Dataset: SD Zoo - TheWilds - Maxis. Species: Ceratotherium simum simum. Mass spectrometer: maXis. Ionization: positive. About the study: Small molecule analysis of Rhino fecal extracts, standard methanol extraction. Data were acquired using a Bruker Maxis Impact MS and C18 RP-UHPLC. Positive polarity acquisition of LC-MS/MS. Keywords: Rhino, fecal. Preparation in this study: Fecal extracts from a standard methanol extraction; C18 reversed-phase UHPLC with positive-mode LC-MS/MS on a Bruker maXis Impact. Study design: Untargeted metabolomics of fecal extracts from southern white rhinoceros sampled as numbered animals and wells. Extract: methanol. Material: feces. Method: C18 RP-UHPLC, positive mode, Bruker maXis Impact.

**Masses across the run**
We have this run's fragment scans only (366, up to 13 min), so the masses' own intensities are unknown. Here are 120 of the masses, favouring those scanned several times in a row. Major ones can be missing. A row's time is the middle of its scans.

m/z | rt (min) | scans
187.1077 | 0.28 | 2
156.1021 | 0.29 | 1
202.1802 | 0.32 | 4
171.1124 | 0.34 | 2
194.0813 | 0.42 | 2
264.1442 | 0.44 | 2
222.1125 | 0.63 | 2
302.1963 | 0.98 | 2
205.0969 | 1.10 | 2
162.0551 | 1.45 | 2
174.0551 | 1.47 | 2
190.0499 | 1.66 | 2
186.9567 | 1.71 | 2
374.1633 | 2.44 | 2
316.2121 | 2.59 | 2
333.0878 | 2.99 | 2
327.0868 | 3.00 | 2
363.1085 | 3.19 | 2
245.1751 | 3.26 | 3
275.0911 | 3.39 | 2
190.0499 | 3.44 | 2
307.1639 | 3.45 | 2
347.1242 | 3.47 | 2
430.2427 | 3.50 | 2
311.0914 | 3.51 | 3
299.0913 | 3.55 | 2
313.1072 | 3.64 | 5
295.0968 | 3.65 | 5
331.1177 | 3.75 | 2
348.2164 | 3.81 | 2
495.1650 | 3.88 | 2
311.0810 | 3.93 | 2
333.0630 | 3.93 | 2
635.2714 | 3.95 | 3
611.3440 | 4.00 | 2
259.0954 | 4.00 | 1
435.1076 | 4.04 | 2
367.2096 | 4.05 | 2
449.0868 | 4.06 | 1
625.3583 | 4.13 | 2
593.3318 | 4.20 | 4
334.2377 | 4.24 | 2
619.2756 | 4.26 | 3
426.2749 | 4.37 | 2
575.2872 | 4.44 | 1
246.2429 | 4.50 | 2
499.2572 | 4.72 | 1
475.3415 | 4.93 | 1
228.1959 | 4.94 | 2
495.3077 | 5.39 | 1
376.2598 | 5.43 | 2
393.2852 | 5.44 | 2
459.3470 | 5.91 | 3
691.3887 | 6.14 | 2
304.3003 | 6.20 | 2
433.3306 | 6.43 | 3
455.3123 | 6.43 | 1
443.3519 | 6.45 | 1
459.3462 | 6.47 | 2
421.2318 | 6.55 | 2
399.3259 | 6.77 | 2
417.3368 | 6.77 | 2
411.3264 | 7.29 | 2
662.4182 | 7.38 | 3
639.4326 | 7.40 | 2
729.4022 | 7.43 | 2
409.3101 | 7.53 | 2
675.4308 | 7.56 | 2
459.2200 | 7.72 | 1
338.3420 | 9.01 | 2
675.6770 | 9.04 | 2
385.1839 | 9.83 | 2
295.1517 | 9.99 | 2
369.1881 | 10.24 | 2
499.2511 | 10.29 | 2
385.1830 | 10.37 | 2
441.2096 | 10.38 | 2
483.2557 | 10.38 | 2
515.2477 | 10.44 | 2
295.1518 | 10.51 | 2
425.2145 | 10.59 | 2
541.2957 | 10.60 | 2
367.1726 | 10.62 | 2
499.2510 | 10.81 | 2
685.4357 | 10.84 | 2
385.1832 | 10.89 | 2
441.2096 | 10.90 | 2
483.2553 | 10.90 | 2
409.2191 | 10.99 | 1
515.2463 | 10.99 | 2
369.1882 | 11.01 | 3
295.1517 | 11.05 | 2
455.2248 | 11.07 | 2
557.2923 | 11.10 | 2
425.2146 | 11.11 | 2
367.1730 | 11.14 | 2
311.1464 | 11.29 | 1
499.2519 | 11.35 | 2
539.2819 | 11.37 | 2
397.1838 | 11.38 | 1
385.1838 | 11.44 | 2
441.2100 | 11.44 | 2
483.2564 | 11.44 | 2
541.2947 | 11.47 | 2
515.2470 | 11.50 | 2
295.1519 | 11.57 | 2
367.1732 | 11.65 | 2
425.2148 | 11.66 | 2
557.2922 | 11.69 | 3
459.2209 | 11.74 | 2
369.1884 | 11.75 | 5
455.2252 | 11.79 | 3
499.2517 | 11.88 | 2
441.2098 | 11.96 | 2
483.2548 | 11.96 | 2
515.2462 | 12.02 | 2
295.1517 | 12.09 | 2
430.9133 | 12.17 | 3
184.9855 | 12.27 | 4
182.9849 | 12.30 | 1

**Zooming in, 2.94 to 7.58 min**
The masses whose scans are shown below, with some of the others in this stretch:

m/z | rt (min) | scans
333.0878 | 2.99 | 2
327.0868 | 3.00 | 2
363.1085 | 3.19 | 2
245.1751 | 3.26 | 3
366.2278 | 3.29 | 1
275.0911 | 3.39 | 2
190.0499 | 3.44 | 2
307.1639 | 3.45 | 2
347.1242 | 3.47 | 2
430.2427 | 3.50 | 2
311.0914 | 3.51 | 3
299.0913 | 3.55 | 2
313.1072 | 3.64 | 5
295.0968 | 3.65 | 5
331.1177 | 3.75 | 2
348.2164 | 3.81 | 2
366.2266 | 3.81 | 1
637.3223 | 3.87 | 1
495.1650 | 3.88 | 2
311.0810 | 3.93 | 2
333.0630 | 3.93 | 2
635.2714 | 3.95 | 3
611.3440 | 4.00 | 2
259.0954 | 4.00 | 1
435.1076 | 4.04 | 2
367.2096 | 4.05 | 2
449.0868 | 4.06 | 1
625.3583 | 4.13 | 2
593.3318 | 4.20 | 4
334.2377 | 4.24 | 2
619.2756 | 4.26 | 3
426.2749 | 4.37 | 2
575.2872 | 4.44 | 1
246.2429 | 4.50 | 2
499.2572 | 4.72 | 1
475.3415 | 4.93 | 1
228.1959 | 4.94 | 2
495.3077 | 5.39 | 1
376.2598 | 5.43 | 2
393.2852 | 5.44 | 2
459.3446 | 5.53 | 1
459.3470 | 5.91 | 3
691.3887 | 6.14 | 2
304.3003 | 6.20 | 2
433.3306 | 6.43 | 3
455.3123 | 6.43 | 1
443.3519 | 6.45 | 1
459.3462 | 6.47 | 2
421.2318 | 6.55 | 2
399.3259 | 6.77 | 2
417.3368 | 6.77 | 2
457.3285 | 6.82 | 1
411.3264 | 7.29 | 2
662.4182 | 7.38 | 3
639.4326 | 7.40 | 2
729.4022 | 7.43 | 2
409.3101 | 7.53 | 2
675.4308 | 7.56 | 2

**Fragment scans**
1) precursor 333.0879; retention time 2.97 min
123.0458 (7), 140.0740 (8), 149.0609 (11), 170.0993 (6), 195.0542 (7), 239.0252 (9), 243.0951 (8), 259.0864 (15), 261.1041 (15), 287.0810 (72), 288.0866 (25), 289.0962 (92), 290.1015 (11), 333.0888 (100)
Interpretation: Ion C19H13N2O4+, likely [M+H]+ of C19H12N2O4; structure open.
Peak assignments: m/z 259.0864 C17H11N2O+ (C2H2O3 lost) | m/z 287.0810 C18H11N2O2+ (CH2O2 lost) | m/z 289.0962 C18H13N2O2+ (CO2 lost) | m/z 333.0888 precursor
Chance of each structure for C19H12N2O4 [M+H]+: O=C(O)C1=C2C(O)=Nc3cccc(c32)C2(C1)C(O)=Nc1ccccc12, p=13% | O=C(O)c1c2[nH]c3ccc(O)cc3c2cc2[nH]c3ccc(O)cc3c12, p=7% | none of these, p=80%

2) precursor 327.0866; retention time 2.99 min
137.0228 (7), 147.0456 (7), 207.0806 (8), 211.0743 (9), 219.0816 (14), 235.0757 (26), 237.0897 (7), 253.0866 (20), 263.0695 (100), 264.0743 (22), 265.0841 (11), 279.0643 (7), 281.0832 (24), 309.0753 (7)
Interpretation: Ion C18H15O6+, likely [M+H]+ of C18H14O6; structure open.
Peak assignments: m/z 137.0228 C7H5O3+ (C11H10O3 lost) | m/z 207.0806 C15H11O+ (C3H4O5 lost) | m/z 219.0816 C16H11O+ (C2H4O5 lost) | m/z 235.0757 C16H11O2+ (C2H4O4 lost) | m/z 253.0866 C16H13O3+ (C2H2O3 lost) | m/z 263.0695 C17H11O3+ (CH2O2 + H2O lost) | m/z 279.0643 C17H11O4+ (CH4O2 lost) | m/z 309.0753 C18H13O5+ (H2O lost)

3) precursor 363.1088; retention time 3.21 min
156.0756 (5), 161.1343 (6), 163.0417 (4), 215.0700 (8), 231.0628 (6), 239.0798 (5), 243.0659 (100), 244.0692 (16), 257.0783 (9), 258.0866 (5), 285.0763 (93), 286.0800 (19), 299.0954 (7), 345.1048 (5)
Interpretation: Ion formula C18H19O8+; adduct and structure open. This scan alone may not settle the call.
Peak assignments: m/z 215.0700 C13H11O3+ (C5H8O5 lost) | m/z 243.0659 C14H11O4+ (C4H8O4 lost) | m/z 285.0763 C16H13O5+ (C2H6O3 lost)

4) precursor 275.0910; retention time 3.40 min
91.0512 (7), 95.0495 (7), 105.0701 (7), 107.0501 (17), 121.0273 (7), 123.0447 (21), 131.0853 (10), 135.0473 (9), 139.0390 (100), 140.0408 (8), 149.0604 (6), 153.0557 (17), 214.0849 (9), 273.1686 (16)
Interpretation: Ion C15H15O5+, likely [M+H]+ of C15H14O5; structure open.
Peak assignments: m/z 95.0495 C6H7O+ (C9H8O4 lost) | m/z 105.0701 C8H9+ (C7H6O5 lost) | m/z 107.0501 C7H7O+ (C8H8O4 lost) | m/z 131.0853 C10H11+ (C5H4O5 lost) | m/z 139.0390 C7H7O3+ (C8H8O2 lost) | m/z 149.0604 C9H9O2+ (C6H6O3 lost) | m/z 153.0557 C8H9O3+ (C7H6O2 lost)
Chance of each structure for C15H14O5 [M+H]+: Luteoliflavan, Oc1cc(O)c2c(c1)OC(c1ccc(O)c(O)c1)CC2, p=13% | Afzelechin, Oc1ccc(C2Oc3cc(O)cc(O)c3CC2O)cc1, p=3% | none of these, p=84%

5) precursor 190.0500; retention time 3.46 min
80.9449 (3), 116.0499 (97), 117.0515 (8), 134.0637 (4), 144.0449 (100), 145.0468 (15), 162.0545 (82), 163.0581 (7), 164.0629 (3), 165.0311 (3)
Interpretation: Tentatively Kynurenic acid, O=C(O)c1cc(=O)c2ccccc2[nH]1 or a related isomer (C10H7NO3, [M+H]+). Class: Quinolines and derivatives.
Peak assignments: m/z 116.0499 C8H6N+ (C2H2O3 lost) | m/z 144.0449 C9H6NO+ (CH2O2 lost) | m/z 162.0545 C9H8NO2+ (CO lost)
Chance of each structure for C10H7NO3 [M+H]+: Kynurenic acid, O=C(O)c1cc(=O)c2ccccc2[nH]1, p=39% | 8-hydroxy-2-quinolinecarboxylic acid, O=C(O)c1ccc2cccc(O)c2n1, p=5% | none of these, p=56%

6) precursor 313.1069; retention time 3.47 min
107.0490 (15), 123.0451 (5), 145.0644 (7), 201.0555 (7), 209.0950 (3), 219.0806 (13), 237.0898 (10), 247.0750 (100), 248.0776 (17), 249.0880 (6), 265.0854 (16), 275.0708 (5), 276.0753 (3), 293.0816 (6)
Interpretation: Ion C18H17O5+, likely [M+H]+ of C18H16O5; structure open.
Peak assignments: m/z 107.0490 C7H7O+ | m/z 145.0644 C10H9O+ (C8H8O4 lost) | m/z 201.0555 C12H9O3+ (C6H8O2 lost) | m/z 219.0806 C16H11O+ (C2H6O4 lost) | m/z 247.0750 C17H11O2+ | m/z 265.0854 C17H13O3+ (CH4O2 lost)

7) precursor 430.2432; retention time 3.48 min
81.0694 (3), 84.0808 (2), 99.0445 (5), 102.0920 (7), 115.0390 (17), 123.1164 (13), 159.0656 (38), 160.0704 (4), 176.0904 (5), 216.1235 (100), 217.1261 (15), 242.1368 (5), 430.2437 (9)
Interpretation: [M+H]+ of C21H35NO8, probably COC(=O)CCC(=O)OCCN1C(C)(C)CC(OC(=O)CCC(=O)OC)CC1(C)C. Class: Carboxylic acids and derivatives.
Peak assignments: m/z 99.0445 C5H7O2+ | m/z 102.0920 C5H12NO+ | m/z 115.0390 C5H7O3+ | m/z 123.1164 C9H15+ | m/z 159.0656 C7H11O4+ | m/z 216.1235 C10H18NO4+ | m/z 430.2437 precursor
Chance of each structure for C21H35NO8 [M+H]+: COC(=O)CCC(=O)OCCN1C(C)(C)CC(OC(=O)CCC(=O)OC)CC1(C)C, p=78% | none of these, p=22%

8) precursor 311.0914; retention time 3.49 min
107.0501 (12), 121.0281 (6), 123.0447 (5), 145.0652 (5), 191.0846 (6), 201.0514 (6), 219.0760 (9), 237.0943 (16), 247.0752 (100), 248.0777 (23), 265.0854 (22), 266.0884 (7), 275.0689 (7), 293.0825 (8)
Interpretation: Ion C18H15O5+, likely [M+H]+ of C18H14O5; structure open.
Peak assignments: m/z 107.0501 C7H7O+ | m/z 121.0281 C7H5O2+ (C11H10O3 lost) | m/z 145.0652 C10H9O+ (C8H6O4 lost) | m/z 247.0752 C17H11O2+ (CH2O2 + H2O lost) | m/z 265.0854 C17H13O3+ (CH2O2 lost) | m/z 293.0825 C18H13O4+ (H2O lost)

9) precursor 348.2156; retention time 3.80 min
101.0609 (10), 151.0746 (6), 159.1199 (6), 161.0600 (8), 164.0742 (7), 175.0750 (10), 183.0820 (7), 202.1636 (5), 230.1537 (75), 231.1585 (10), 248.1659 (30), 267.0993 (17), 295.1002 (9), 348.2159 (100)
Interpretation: Tentative composition C20H30NO4+.
Peak assignments: m/z 151.0746 C9H11O2+ (C11H19NO2 lost) | m/z 161.0600 C10H9O2+ (C10H21NO2 lost) | m/z 175.0750 C11H11O2+ (C9H19NO2 lost) | m/z 230.1537 C15H20NO+ (C5H10O3 lost) | m/z 248.1659 C15H22NO2+ (C5H8O2 lost) | m/z 348.2159 precursor

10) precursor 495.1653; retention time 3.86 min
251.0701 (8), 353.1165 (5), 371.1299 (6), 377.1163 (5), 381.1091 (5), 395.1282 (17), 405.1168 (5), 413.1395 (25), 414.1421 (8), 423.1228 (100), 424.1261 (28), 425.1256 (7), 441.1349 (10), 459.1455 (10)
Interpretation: Tentative composition C27H27O9+.
Peak assignments: m/z 251.0701 C16H11O3+ | m/z 353.1165 C24H17O3+ | m/z 371.1299 C24H19O4+ (C3H8O5 lost) | m/z 377.1163 C26H17O3+ | m/z 395.1282 C26H19O4+ | m/z 405.1168 C20H21O9+ (C7H6 lost) | m/z 413.1395 C26H21O5+ | m/z 423.1228 C27H19O5+ | m/z 441.1349 C27H21O6+ (3 H2O lost) | m/z 459.1455 C27H23O7+ (2 H2O lost)

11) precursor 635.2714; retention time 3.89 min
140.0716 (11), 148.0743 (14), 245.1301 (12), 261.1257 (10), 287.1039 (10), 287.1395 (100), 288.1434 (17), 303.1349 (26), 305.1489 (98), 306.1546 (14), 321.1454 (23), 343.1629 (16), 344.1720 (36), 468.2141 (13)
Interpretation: Ion C33H39N4O9+, likely [M+H]+ of C33H38N4O9; structure open.
Peak assignments: m/z 140.0716 C7H10NO2+ | m/z 148.0743 C7H8N4+• | m/z 287.1039 C15H15N2O4+ | m/z 287.1395 C16H19N2O3+ | m/z 303.1349 C16H19N2O4+ | m/z 305.1489 C16H21N2O4+ | m/z 321.1454 C16H21N2O5+ | m/z 344.1720 C16H26NO7+ | m/z 468.2141 C25H30N3O6+ (C8H9NO3 lost)

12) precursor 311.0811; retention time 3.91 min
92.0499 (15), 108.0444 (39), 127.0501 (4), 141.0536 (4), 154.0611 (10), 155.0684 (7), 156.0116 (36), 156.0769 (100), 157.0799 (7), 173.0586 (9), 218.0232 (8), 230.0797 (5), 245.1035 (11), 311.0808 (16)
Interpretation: [M+H]+ of C12H14N4O4S, probably Sulfadimethoxine, COc1cc(NS(=O)(=O)c2ccc(N)cc2)nc(OC)n1. Class: Benzene and substituted derivatives.
Peak assignments: m/z 92.0499 C6H6N+ | m/z 108.0444 C6H6NO+ | m/z 154.0611 C6H8N3O2+ (C6H7NO2S lost) | m/z 156.0116 C6H6NO2S+ (C6H9N3O2 lost) | m/z 156.0769 C6H10N3O2+ (C6H5NO2S lost) | m/z 218.0232 C6H8N3O4S+ (C6H7N lost) | m/z 245.1035 C12H13N4O2+ (H2O2S lost) | m/z 311.0808 precursor
Chance of each structure for C12H14N4O4S [M+H]+: Sulfadimethoxine, COc1cc(NS(=O)(=O)c2ccc(N)cc2)nc(OC)n1, p=79% | sulphamoprine, COc1cc(OC)nc(NS(=O)(=O)c2ccc(N)cc2)n1, p=9% | Sulfadoxine, COc1ncnc(NS(=O)(=O)c2ccc(N)cc2)c1OC, p=5% | none of these, p=7%

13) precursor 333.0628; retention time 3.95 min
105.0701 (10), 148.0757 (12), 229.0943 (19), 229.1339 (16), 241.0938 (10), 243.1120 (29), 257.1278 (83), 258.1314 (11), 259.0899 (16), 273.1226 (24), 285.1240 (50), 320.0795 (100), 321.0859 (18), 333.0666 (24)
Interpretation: Elutes with scan 12, and together they fit one molecule, C12H14N4O4S, as [M+H]+ there and [M+Na]+ here. That would make the ion C12H14N4NaO4S+.

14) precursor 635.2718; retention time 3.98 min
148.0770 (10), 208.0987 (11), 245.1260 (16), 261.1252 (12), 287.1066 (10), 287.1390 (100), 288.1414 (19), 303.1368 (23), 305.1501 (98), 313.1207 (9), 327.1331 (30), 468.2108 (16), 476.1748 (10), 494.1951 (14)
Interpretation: Ion C33H39N4O9+, likely [M+H]+ of C33H38N4O9; structure open.
Peak assignments: m/z 208.0987 C14H12N2+• | m/z 261.1252 C17H15N3+• | m/z 287.1066 C20H15O2+ | m/z 287.1390 C16H19N2O3+ | m/z 305.1501 C16H21N2O4+ | m/z 327.1331 C18H19N2O4+ | m/z 476.1748 C30H24N2O4+•

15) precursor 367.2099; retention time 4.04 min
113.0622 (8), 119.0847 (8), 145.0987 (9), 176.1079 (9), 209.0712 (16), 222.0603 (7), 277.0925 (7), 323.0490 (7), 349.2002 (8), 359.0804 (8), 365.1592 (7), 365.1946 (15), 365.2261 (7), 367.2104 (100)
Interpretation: Tentative composition C18H32NaO6+. This scan alone may not settle the call.

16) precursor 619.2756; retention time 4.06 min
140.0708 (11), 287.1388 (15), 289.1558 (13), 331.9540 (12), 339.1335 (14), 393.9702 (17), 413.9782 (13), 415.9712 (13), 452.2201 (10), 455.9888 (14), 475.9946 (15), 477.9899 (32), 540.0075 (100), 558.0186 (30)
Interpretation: Tentative composition C33H39N4O8+. This scan alone may not settle the call. Some main peaks are unassigned, so the spectrum may be mixed.

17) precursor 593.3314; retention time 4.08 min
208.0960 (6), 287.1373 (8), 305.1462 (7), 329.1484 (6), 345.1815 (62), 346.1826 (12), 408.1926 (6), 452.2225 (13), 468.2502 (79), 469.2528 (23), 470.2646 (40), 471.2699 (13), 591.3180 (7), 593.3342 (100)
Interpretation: [M+H]+ of C33H44N4O6; best candidate, uncertain: Urobilinogen, CCC1=C(C)C(Cc2[nH]c(Cc3[nH]c(CC4NC(=O)C(C)=C4CC)c(C)c3CCC(=O)O)c(CCC(=O)O)c2C)NC1=O. Class: Tetrapyrroles and derivatives.
Peak assignments: m/z 287.1373 C13H21NO6+• | m/z 305.1462 C11H21N4O6+ | m/z 329.1484 C18H21N2O4+ | m/z 345.1815 C19H25N2O4+ | m/z 408.1926 C23H26N3O4+ (C10H19NO2 lost) | m/z 452.2225 C30H30NO3+ | m/z 468.2502 C26H34N3O5+ (C7H11NO lost) | m/z 470.2646 C26H36N3O5+ (C7H9NO lost) | m/z 593.3342 precursor
Chance of each structure for C33H44N4O6 [M+H]+: Urobilinogen, CCC1=C(C)C(Cc2[nH]c(Cc3[nH]c(CC4NC(=O)C(C)=C4CC)c(C)c3CCC(=O)O)c(CCC(=O)O)c2C)NC1=O, p=56% | CCC=C(C)C(Cc1[nH]c(C=C2N=C(CC3NC(=O)C(C)=C3CC)C(C)=C2CCC(=O)O)c(CCC(=O)O)c1C)NC=O, p=4% | CCC1=C(C)C(Cc2[nH]c(Cc3[nH]c(CC4NC(=O)C(CC)=C4C)c(C)c3CCC(=O)O)c(CCC(=O)O)c2C)NC1=O, p=4% | none of these, p=36%

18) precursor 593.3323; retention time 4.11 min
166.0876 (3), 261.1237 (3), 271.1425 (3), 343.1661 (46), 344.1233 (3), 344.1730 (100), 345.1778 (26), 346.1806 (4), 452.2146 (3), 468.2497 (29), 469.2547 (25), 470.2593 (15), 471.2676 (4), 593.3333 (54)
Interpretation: Ion C33H45N4O6+, likely [M+H]+ of C33H44N4O6; structure open. Class: Tetrapyrroles and derivatives.
Peak assignments: m/z 343.1661 C19H23N2O4+ | m/z 344.1730 C19H24N2O4+• | m/z 468.2497 C26H34N3O5+ (C7H11NO lost) | m/z 470.2593 C30H34N2O3+• | m/z 593.3333 precursor
Chance of each structure for C33H44N4O6 [M+H]+: CCC1=C(C)C(=O)NC1CC1=NC(=Cc2[nH]c(CC3NC(=O)C(CC)C3C)c(C)c2CCC(=O)O)C(CCC(=O)O)=C1C (in silico), p=12% | CCC=C(C)C(Cc1[nH]c(C=C2N=C(CC3NC(=O)C(C)=C3CC)C(C)=C2CCC(=O)O)c(CCC(=O)O)c1C)NC=O, p=4% | none of these, p=84%

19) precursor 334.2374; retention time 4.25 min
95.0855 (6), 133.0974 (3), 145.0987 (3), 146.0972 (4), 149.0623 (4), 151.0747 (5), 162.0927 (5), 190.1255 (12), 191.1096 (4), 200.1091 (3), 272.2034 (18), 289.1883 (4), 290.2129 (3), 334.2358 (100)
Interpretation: Tentative composition C20H32NO3+.

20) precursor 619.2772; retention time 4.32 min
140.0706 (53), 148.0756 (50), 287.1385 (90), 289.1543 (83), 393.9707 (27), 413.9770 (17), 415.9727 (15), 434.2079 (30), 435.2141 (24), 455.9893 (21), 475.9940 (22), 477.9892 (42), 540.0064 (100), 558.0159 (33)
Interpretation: Ion C33H39N4O8+, likely [M+H]+ of C33H38N4O8; structure open. Class: Tetrapyrroles and derivatives.
Peak assignments: m/z 140.0706 C7H10NO2+ | m/z 148.0756 C9H10NO+ | m/z 287.1385 C16H19N2O3+ | m/z 289.1543 C16H21N2O3+ | m/z 434.2079 C25H28N3O4+ (C8H11NO4 lost) | m/z 435.2141 C22H31N2O7+ (C11H8N2O lost)
Chance of each structure for C33H38N4O8 [M+H]+: C=CC1=C(C)C(Cc2[nH]c(C3c4[nH]c(CC5NC(=O)C(C)=C5CCO)c(C)c4C(=O)C3C(=O)O)c(CCC(=O)O)c2C)NC1=O (in silico), p=20% | none of these, p=80%

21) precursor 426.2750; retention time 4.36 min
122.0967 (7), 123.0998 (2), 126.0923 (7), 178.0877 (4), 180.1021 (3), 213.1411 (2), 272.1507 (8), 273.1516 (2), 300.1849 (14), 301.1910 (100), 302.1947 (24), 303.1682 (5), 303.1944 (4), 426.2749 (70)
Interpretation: Tentative composition C25H36N3O3+.
Peak assignments: m/z 122.0967 C8H12N+ | m/z 126.0923 C7H12NO+ | m/z 300.1849 C18H24N2O2+• | m/z 301.1910 C18H25N2O2+ (C7H11NO lost) | m/z 426.2749 precursor

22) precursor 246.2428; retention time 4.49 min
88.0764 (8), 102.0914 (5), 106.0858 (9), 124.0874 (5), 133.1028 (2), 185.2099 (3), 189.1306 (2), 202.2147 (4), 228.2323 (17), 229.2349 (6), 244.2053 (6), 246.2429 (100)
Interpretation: Ion formula C14H32NO2+; adduct and structure open. Class: Fatty Acyls. This scan alone may not settle the call.
Peak assignments: m/z 228.2323 C14H30NO+ (H2O lost) | m/z 246.2429 precursor

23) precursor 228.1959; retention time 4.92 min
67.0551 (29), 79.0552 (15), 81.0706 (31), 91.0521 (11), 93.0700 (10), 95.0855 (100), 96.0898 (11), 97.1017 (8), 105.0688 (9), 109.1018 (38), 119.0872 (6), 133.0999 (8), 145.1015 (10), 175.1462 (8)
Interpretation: Ion formula C13H26NO2+; adduct and structure open. This scan alone may not settle the call.
Peak assignments: m/z 67.0551 C5H7+ (C8H19NO2 lost) | m/z 79.0552 C6H7+ | m/z 81.0706 C6H9+ (C7H17NO2 lost) | m/z 93.0700 C7H9+ | m/z 95.0855 C7H11+ (C6H15NO2 lost) | m/z 97.1017 C7H13+ (C6H13NO2 lost) | m/z 109.1018 C8H13+ (C5H13NO2 lost)

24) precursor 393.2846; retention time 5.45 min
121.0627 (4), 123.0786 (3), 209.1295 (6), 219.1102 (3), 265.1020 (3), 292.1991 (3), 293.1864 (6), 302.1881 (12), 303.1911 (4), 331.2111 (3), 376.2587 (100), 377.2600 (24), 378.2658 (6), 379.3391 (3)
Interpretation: [M+NH4]+ of C21H33N3O3; best candidate, uncertain: CC(C)(C)C(=O)Nc1cc(NC(=O)C(C)(C)C)cc(NC(=O)C(C)(C)C)c1. Class: Benzene and substituted derivatives.
Peak assignments: m/z 209.1295 C11H17N2O2+ (C10H20N2O lost) | m/z 293.1864 C16H25N2O3+ (C5H12N2 lost) | m/z 302.1881 C19H26O3+• | m/z 376.2587 C21H34N3O3+ (NH3 lost)
Chance of each structure for C21H33N3O3 [M+NH4]+: CC(C)(C)C(=O)Nc1cc(NC(=O)C(C)(C)C)cc(NC(=O)C(C)(C)C)c1, p=66% | N-[3,5-bis(2-methylbutanoylamino)phenyl]-2-methylbutanamide, CCC(C)C(=O)Nc1cc(NC(=O)C(C)CC)cc(NC(=O)C(C)CC)c1, p=5% | none of these, p=29%

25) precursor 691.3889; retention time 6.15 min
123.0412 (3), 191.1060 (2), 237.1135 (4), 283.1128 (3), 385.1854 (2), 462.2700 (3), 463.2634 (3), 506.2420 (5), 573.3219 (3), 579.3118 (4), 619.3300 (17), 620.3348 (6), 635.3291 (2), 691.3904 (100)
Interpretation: Mass differences fit C4H8 to 635.3291. No confident formula. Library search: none.

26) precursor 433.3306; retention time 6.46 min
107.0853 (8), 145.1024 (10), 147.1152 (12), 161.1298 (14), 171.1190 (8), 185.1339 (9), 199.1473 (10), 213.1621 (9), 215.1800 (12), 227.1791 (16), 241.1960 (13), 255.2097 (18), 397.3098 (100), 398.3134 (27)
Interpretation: Ion formula C27H45O4+; adduct and structure open. Class: Steroids and steroid derivatives. This scan alone may not settle the call.
Peak assignments: m/z 107.0853 C8H11+ | m/z 199.1473 C15H19+ | m/z 215.1800 C16H23+ | m/z 227.1791 C17H23+ | m/z 241.1960 C18H25+ (C9H20O4 lost) | m/z 255.2097 C19H27+ (C8H18O4 lost) | m/z 397.3098 C27H41O2+ (2 H2O lost)
Chance of each structure: 3beta,4beta-dihydroxycholest-5-en-26-oate, CC(CCCC(C)C1CCC2C3CC=C4C(O)C(O)CCC4(C)C3CCC12C)C(=O)O as [M+H]+, p=4% | trihydroxycholestanoic acid, CC(CCCC(C)C1CCC2C3C(O)CC4CC(O)CCC4(C)C3CC(O)C12C)C(=O)O as [M+H-H2O]+, p=4% | CC(CCCC(C)C1CC(O)C2C3C(O)CC4CC(O)CCC4(C)C3CCC12C)C(=O)O as [M+H-H2O]+, p=3% | CC(CCCC(C)C1C(O)CC2C3C(O)CC4CC(O)CCC4(C)C3CCC21C)C(=O)O as [M+H-H2O]+, p=3% | none of these, p=86%

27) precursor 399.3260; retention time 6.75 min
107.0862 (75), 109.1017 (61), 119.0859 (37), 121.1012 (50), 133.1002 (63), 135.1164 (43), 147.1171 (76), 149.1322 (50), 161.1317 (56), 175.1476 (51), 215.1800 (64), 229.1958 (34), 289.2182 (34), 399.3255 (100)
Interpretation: Ion C27H43O2+, likely [M+H-2H2O]+ of C27H46O4; structure open. Class: Steroids and steroid derivatives.
Peak assignments: m/z 107.0862 C8H11+ | m/z 109.1017 C8H13+ | m/z 119.0859 C9H11+ | m/z 121.1012 C9H13+ | m/z 135.1164 C10H15+ | m/z 147.1171 C11H15+ | m/z 149.1322 C11H17+ | m/z 161.1317 C12H17+ | m/z 175.1476 C13H19+ | m/z 215.1800 C16H23+ (C11H20O2 lost) | m/z 229.1958 C17H25+ (C10H18O2 lost) | m/z 399.3255 precursor
Chance of each structure: 3beta,7beta-Dihydroxy-5beta-cholestan-26-oic acid, CC(CCCC(C)C1CCC2C3C(O)CC4CC(O)CCC4(C)C3CCC12C)C(=O)O as [M+H-2H2O]+, p=21% | 3-hydroxy-5-cholestenoic acid, CC(CCCC(C)C1CCC2C3CC=C4CC(O)CCC4(C)C3CCC12C)C(=O)O as [M+H-H2O]+, p=20% | none of these, p=59%

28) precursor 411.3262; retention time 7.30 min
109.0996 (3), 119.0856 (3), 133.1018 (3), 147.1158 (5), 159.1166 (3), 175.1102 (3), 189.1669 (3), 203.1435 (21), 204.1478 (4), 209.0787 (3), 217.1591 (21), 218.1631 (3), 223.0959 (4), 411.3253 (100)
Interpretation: Tentative composition C28H43O2+. This scan alone may not settle the call.
Peak assignments: m/z 119.0856 C9H11+ | m/z 133.1018 C10H13+ | m/z 159.1166 C12H15+ | m/z 203.1435 C14H19O+ | m/z 217.1591 C15H21O+ (C13H22O lost) | m/z 411.3253 precursor

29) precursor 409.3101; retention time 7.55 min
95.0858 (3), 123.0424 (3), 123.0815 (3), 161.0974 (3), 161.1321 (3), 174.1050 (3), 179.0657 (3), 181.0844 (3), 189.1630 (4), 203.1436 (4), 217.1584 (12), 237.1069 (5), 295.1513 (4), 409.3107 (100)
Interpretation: Tentative composition C28H41O2+.

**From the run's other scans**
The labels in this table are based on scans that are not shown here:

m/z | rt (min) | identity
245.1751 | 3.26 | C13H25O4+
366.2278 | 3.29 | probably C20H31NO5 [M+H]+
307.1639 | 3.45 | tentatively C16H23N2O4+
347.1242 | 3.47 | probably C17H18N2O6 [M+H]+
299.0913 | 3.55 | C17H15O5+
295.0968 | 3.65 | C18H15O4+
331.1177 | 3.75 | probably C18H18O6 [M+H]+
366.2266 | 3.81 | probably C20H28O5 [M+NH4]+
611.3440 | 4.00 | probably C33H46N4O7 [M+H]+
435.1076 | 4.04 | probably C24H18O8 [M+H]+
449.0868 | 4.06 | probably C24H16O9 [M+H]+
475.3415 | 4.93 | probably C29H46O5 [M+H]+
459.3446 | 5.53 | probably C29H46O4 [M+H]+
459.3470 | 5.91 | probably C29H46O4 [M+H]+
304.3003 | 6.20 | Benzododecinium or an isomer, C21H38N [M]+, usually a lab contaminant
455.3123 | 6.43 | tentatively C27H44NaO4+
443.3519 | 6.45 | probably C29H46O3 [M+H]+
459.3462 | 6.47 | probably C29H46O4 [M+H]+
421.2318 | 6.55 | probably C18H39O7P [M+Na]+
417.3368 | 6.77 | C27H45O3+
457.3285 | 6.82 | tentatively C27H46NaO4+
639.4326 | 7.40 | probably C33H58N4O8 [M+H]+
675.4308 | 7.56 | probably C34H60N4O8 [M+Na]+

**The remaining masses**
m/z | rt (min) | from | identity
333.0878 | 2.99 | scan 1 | probably C19H12N2O4 [M+H]+
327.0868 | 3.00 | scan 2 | probably C18H14O6 [M+H]+
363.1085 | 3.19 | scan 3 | probably C18H19O8+
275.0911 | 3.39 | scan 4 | probably C15H14O5 [M+H]+
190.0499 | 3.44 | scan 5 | tentatively Kynurenic acid or an isomer, C10H7NO3 [M+H]+
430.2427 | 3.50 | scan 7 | likely COC(=O)CCC(=O)OCCN1C(C)(C)CC(OC(=O)CCC(=O)OC)CC1(C)C, C21H35NO8 [M+H]+, usually a lab contaminant
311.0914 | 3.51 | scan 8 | probably C18H14O5 [M+H]+
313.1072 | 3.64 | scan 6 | probably C18H16O5 [M+H]+
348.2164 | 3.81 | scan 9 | tentatively C20H30NO4+
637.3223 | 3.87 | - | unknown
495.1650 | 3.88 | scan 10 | tentatively C27H27O9+
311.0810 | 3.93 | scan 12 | likely Sulfadimethoxine, C12H14N4O4S [M+H]+, often an added standard
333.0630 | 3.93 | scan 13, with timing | probably [M+Na]+ of the molecule that gives 311.0810 (likely Sulfadimethoxine), often an added standard
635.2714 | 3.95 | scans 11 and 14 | probably C33H38N4O9 [M+H]+
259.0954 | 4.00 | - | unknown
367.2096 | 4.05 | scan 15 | tentatively C18H32NaO6+
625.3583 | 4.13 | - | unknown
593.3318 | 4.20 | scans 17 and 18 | tentatively Urobilinogen, C33H44N4O6 [M+H]+
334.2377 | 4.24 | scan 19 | tentatively C20H32NO3+
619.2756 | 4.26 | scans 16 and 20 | probably C33H38N4O8 [M+H]+
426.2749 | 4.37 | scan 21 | tentatively C25H36N3O3+
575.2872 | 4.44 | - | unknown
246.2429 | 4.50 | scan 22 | probably C14H32NO2+
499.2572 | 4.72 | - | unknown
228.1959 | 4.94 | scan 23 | probably C13H26NO2+
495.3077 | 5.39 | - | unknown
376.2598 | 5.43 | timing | probably [M+H]+ of the molecule that gives 393.2852 (C21H33N3O3), usually a lab contaminant
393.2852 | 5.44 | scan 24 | tentatively CC(C)(C)C(=O)Nc1cc(NC(=O)C(C)(C)C)cc(NC(=O)C(C)(C)C)c1, C21H33N3O3 [M+NH4]+, usually a lab contaminant
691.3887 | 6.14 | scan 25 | unknown
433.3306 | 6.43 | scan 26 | probably C27H45O4+
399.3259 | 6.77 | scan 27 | probably C27H46O4 [M+H-2H2O]+
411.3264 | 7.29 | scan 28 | tentatively C28H43O2+
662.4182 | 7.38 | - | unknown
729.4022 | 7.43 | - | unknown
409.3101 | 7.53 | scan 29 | tentatively C28H41O2+

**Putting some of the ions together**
- At 3.93 min, 2 masses probably come from one molecule, likely Sulfadimethoxine (C12H14N4O4S), often an added standard: 311.0810 [M+H]+ and 333.0630 [M+Na]+.
- At 5.44 min, 2 masses probably come from one molecule, tentatively CC(C)(C)C(=O)Nc1cc(NC(=O)C(C)(C)C)cc(NC(=O)C(C)(C)C)c1 (C21H33N3O3), usually a lab contaminant: 393.2852 [M+NH4]+ and 376.2598 [M+H]+.